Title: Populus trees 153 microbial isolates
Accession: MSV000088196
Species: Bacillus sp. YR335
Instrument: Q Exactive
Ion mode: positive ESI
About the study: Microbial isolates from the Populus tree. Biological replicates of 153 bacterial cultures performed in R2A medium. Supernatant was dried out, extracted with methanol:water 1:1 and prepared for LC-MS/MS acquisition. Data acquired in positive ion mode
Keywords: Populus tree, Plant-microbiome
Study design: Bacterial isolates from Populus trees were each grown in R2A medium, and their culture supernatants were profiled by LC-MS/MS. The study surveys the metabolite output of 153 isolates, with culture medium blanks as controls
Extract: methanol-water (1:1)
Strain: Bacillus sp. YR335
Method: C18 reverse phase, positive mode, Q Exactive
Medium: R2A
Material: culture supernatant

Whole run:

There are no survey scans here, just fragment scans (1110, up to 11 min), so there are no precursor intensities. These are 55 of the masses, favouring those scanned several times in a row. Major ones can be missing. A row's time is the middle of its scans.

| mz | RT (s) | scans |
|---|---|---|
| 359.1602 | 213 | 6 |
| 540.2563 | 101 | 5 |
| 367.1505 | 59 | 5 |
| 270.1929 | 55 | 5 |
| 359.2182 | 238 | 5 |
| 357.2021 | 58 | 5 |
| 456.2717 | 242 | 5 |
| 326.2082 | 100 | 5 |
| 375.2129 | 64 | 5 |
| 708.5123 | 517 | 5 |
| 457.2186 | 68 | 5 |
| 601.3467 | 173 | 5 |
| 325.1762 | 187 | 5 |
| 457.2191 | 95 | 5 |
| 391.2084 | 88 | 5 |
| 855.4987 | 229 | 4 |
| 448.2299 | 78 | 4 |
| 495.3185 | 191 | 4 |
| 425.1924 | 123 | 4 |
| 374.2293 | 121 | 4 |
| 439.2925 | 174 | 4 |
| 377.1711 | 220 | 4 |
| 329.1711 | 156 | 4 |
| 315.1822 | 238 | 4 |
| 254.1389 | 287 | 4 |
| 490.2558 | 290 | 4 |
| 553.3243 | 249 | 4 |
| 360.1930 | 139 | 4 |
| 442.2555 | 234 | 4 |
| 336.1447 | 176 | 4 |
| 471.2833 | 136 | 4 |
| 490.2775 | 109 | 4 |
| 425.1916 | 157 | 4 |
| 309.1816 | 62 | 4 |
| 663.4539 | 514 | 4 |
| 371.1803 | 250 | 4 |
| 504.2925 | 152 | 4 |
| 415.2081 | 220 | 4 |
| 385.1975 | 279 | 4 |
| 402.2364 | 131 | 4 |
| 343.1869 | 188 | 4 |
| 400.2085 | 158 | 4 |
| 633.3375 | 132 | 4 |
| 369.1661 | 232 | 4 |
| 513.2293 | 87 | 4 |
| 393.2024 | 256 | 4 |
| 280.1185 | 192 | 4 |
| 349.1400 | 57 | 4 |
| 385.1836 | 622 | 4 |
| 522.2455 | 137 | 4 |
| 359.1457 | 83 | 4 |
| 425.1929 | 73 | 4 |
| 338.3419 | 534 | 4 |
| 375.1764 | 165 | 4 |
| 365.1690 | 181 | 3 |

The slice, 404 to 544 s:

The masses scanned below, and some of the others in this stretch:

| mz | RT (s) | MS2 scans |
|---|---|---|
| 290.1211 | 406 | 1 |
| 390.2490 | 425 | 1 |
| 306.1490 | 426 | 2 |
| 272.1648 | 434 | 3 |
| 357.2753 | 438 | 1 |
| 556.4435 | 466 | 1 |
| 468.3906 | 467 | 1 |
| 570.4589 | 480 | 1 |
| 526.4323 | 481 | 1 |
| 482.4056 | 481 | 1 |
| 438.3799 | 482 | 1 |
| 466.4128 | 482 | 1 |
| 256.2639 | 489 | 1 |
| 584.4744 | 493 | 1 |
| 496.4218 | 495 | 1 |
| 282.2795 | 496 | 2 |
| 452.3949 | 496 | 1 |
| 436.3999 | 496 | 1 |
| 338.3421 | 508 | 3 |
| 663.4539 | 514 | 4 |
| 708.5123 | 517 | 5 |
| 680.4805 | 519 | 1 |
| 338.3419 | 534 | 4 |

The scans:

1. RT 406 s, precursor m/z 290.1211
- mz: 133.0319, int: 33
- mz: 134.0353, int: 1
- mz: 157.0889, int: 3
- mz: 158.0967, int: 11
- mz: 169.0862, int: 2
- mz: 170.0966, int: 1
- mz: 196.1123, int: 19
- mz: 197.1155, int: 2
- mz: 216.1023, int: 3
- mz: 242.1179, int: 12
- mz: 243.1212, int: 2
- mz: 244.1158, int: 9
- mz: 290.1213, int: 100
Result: C16H20NO2S+; most likely C16H19NO2S as [M+H]+. No structure assigned.
Fragment ions: 290.1213 = precursor; 244.1158 = C15H18NS+; 242.1179 = C15H16NO2+; 216.1023 = C13H14NO2+; 196.1123 = C14H14N+; 170.0966 = C12H12N+; 158.0967 = C11H12N+; 133.0319 = C5H9O2S+

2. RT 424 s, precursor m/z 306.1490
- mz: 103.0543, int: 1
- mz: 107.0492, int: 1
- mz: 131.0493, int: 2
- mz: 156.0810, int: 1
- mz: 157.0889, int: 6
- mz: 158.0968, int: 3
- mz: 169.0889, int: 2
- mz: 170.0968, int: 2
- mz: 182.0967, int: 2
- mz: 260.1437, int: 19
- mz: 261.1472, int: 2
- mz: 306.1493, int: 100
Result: C20H20NO2+; most likely C20H19NO2 as [M+H]+. No structure assigned.
Structure candidates for C20H19NO2 [M+H]+, most likely first: 2-(2-methyl-5-phenylpyrrol-1-yl)-3-phenylpropanoic acid, Cc1ccc(-c2ccccc2)n1C(Cc1ccccc1)C(=O)O, p=45%; other, p=55%
Fragment ions: 306.1493 = precursor; 260.1437 = C19H18N+; 182.0967 = C13H12N+; 170.0968 = C12H12N+; 158.0968 = C11H12N+; 157.0889 = C11H11N+•; 156.0810 = C11H10N+; 131.0493 = C9H7O+; 103.0543 = C8H7+

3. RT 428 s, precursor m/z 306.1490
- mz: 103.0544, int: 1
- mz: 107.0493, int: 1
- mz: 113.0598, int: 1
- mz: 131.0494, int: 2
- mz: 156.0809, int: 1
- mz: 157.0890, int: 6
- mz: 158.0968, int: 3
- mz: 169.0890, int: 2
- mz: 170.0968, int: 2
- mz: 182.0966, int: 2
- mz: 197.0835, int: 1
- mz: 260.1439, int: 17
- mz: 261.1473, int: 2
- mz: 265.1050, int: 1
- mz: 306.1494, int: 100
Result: C20H20NO2+; most likely C20H19NO2 as [M+H]+. No structure assigned.
Structure candidates for C20H19NO2 [M+H]+, most likely first: 2-(2-methyl-5-phenylpyrrol-1-yl)-3-phenylpropanoic acid, Cc1ccc(-c2ccccc2)n1C(Cc1ccccc1)C(=O)O, p=45%; other, p=55%
Fragment ions: 306.1494 = precursor; 260.1439 = C19H18N+; 182.0966 = C13H12N+; 170.0968 = C12H12N+; 158.0968 = C11H12N+; 157.0890 = C11H11N+•; 156.0809 = C11H10N+; 131.0494 = C9H7O+; 103.0544 = C8H7+

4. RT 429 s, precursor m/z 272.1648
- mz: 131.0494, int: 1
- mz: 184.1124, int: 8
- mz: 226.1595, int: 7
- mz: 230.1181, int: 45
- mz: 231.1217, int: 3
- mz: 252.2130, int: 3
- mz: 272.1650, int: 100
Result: C17H22NO2+; most likely C17H21NO2 as [M+H]+. No structure assigned.
Fragment ions: 272.1650 = precursor; 230.1181 = C14H16NO2+; 226.1595 = C16H20N+; 184.1124 = C13H14N+

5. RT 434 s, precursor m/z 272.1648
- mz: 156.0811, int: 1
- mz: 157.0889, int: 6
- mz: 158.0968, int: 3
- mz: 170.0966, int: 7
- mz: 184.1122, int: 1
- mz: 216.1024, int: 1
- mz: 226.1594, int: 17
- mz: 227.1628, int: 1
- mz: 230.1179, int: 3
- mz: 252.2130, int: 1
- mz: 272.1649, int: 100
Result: C17H22NO2+; most likely C17H21NO2 as [M+H]+. No structure assigned.
Fragment ions: 272.1649 = precursor; 230.1179 = C14H16NO2+; 226.1594 = C16H20N+; 216.1024 = C13H14NO2+; 184.1122 = C13H14N+; 170.0966 = C12H12N+; 158.0968 = C11H12N+; 157.0889 = C11H11N+•

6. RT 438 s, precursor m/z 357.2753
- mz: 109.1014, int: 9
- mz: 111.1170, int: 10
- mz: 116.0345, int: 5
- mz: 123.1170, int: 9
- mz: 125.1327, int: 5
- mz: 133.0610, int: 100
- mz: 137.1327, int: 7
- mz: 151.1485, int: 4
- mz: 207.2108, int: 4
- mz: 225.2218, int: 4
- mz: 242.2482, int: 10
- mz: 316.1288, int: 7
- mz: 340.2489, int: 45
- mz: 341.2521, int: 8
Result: C19H37N2O4+; most likely C19H36N2O4 as [M+H]+. No structure assigned. Class: Carboxylic acids and derivatives.
Fragment ions: 340.2489 = C19H34NO4+; 242.2482 = C15H32NO+; 225.2218 = C15H29O+; 207.2108 = C15H27+; 137.1327 = C10H17+; 133.0610 = C4H9N2O3+; 125.1327 = C9H17+; 123.1170 = C9H15+; 116.0345 = C4H6NO3+; 111.1170 = C8H15+; 109.1014 = C8H13+

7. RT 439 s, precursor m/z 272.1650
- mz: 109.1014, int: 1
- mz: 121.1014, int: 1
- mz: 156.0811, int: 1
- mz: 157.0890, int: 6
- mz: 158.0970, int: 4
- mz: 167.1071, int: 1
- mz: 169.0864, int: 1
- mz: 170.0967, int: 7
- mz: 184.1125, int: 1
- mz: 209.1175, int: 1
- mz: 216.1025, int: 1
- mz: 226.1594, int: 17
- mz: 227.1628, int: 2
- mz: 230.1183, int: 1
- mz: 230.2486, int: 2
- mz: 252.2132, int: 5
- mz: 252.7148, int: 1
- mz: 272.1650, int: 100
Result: C17H22NO2+; most likely C17H21NO2 as [M+H]+. No structure assigned.
Fragment ions: 272.1650 = precursor; 230.1183 = C14H16NO2+; 226.1594 = C16H20N+; 216.1025 = C13H14NO2+; 184.1125 = C13H14N+; 170.0967 = C12H12N+; 167.1071 = C10H15O2+; 158.0970 = C11H12N+; 157.0890 = C11H11N+•; 156.0811 = C11H10N+; 121.1014 = C9H13+; 109.1014 = C8H13+

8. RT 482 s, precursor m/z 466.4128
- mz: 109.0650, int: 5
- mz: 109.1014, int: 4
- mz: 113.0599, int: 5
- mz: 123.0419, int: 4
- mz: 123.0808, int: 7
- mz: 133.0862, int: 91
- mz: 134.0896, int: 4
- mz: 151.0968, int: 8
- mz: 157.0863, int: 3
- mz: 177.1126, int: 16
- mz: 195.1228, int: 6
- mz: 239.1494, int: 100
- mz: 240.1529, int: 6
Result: Tentative composition C25H56NO6+.
Structure candidates for C25H52O6 [M+NH4]+, most likely first: CCCCCCCCCCCCCCCOCCOCCOCCOCCOCCO, p=22%; CCCCCCCCCCCCCC(C)OCCOCCOCCOCCOCCO (in silico), p=3%; other, p=75%
Fragment ions: 239.1494 = C10H23O6+; 195.1228 = C8H19O5+; 151.0968 = C6H15O4+; 123.0808 = C8H11O+; 113.0599 = C6H9O2+; 109.0650 = C7H9O+

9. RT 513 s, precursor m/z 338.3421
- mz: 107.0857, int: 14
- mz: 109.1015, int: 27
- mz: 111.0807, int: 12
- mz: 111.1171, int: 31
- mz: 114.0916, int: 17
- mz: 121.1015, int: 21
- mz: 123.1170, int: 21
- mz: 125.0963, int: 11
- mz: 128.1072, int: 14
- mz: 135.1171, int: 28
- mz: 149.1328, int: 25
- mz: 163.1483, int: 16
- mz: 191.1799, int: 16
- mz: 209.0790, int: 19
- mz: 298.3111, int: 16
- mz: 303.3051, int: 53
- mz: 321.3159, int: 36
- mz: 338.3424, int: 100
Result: [M+H]+ of C22H43NO. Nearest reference: FA 22:1 amide; the fit is partial. (fatty acid amide).
Fragment ions: 338.3424 = precursor; 321.3159 = C22H41O+; 303.3051 = C22H39+; 163.1483 = C12H19+; 149.1328 = C11H17+; 135.1171 = C10H15+; 128.1072 = C7H14NO+; 123.1170 = C9H15+; 121.1015 = C9H13+; 114.0916 = C6H12NO+; 111.1171 = C8H15+; 109.1015 = C8H13+

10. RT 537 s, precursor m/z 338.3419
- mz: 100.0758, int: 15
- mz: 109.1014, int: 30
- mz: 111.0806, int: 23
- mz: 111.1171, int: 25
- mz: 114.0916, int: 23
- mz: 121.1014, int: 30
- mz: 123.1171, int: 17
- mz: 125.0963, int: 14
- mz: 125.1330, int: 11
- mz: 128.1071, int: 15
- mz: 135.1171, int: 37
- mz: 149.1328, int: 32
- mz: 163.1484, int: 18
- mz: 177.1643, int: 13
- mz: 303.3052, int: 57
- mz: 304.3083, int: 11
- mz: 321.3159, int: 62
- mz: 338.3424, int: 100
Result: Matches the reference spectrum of FA 22:1 amide: C22H43NO, ion [M+H]+. Class: fatty acid amide.
Fragment ions: 338.3424 = precursor; 321.3159 = C22H41O+; 303.3052 = C22H39+; 177.1643 = C13H21+; 163.1484 = C12H19+; 149.1328 = C11H17+; 135.1171 = C10H15+; 128.1071 = C7H14NO+; 125.1330 = C9H17+; 123.1171 = C9H15+; 121.1014 = C9H13+; 114.0916 = C6H12NO+; 111.1171 = C8H15+; 109.1014 = C8H13+

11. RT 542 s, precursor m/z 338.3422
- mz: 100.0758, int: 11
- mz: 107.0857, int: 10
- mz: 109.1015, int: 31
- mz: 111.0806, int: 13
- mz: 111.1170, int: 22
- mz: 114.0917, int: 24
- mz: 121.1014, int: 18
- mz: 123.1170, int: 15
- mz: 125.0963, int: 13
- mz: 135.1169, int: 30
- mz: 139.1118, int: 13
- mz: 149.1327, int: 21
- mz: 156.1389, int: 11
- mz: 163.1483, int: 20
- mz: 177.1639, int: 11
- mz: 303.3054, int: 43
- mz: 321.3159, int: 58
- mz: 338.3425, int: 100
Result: Tentative: FA 22:1 amide (C22H43NO, [M+H]+).
Fragment ions: 338.3425 = precursor; 321.3159 = C22H41O+; 303.3054 = C22H39+; 177.1639 = C13H21+; 163.1483 = C12H19+; 156.1389 = C9H18NO+; 149.1327 = C11H17+; 139.1118 = C9H15O+; 135.1169 = C10H15+; 123.1170 = C9H15+; 121.1014 = C9H13+; 114.0917 = C6H12NO+; 111.1170 = C8H15+; 109.1015 = C8H13+

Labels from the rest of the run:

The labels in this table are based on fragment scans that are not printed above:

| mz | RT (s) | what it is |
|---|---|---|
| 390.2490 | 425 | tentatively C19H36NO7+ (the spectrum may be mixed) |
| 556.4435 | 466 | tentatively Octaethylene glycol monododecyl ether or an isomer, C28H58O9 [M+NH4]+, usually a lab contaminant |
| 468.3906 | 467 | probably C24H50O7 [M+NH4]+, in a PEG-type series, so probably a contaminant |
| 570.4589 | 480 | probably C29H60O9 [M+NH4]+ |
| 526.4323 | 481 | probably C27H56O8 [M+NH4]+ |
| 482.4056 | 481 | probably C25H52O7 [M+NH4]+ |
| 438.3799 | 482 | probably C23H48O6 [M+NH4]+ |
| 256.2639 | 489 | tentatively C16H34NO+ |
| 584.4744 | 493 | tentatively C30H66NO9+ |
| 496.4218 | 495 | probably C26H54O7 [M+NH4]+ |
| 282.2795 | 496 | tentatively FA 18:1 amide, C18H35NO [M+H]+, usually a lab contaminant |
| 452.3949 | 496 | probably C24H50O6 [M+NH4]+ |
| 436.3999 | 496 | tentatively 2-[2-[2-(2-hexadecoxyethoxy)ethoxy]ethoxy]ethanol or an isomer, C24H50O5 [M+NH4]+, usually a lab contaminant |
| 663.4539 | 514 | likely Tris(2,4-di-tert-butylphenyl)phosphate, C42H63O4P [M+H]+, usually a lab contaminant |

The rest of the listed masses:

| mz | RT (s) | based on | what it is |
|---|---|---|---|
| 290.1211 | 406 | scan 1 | probably C16H19NO2S [M+H]+ |
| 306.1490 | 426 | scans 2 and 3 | probably C20H19NO2 [M+H]+ |
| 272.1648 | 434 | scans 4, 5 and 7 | probably C17H21NO2 [M+H]+ |
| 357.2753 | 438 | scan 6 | probably C19H36N2O4 [M+H]+ |
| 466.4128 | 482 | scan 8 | tentatively C25H56NO6+ |
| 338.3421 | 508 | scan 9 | tentatively FA 22:1 amide or an isomer, C22H43NO [M+H]+, usually a lab contaminant |
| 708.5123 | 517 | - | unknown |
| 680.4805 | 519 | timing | probably [M+NH4]+ of the molecule that gives 663.4539 (likely Tris(2,4-di-tert-butylphenyl)phosphate), usually a lab contaminant |
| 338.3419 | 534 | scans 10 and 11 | putatively FA 22:1 amide, C22H43NO [M+H]+, usually a lab contaminant |

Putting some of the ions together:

- At 514 s, 2 masses probably come from one molecule, likely Tris(2,4-di-tert-butylphenyl)phosphate (C42H63O4P), usually a lab contaminant: 663.4539 [M+H]+ and 680.4805 [M+NH4]+.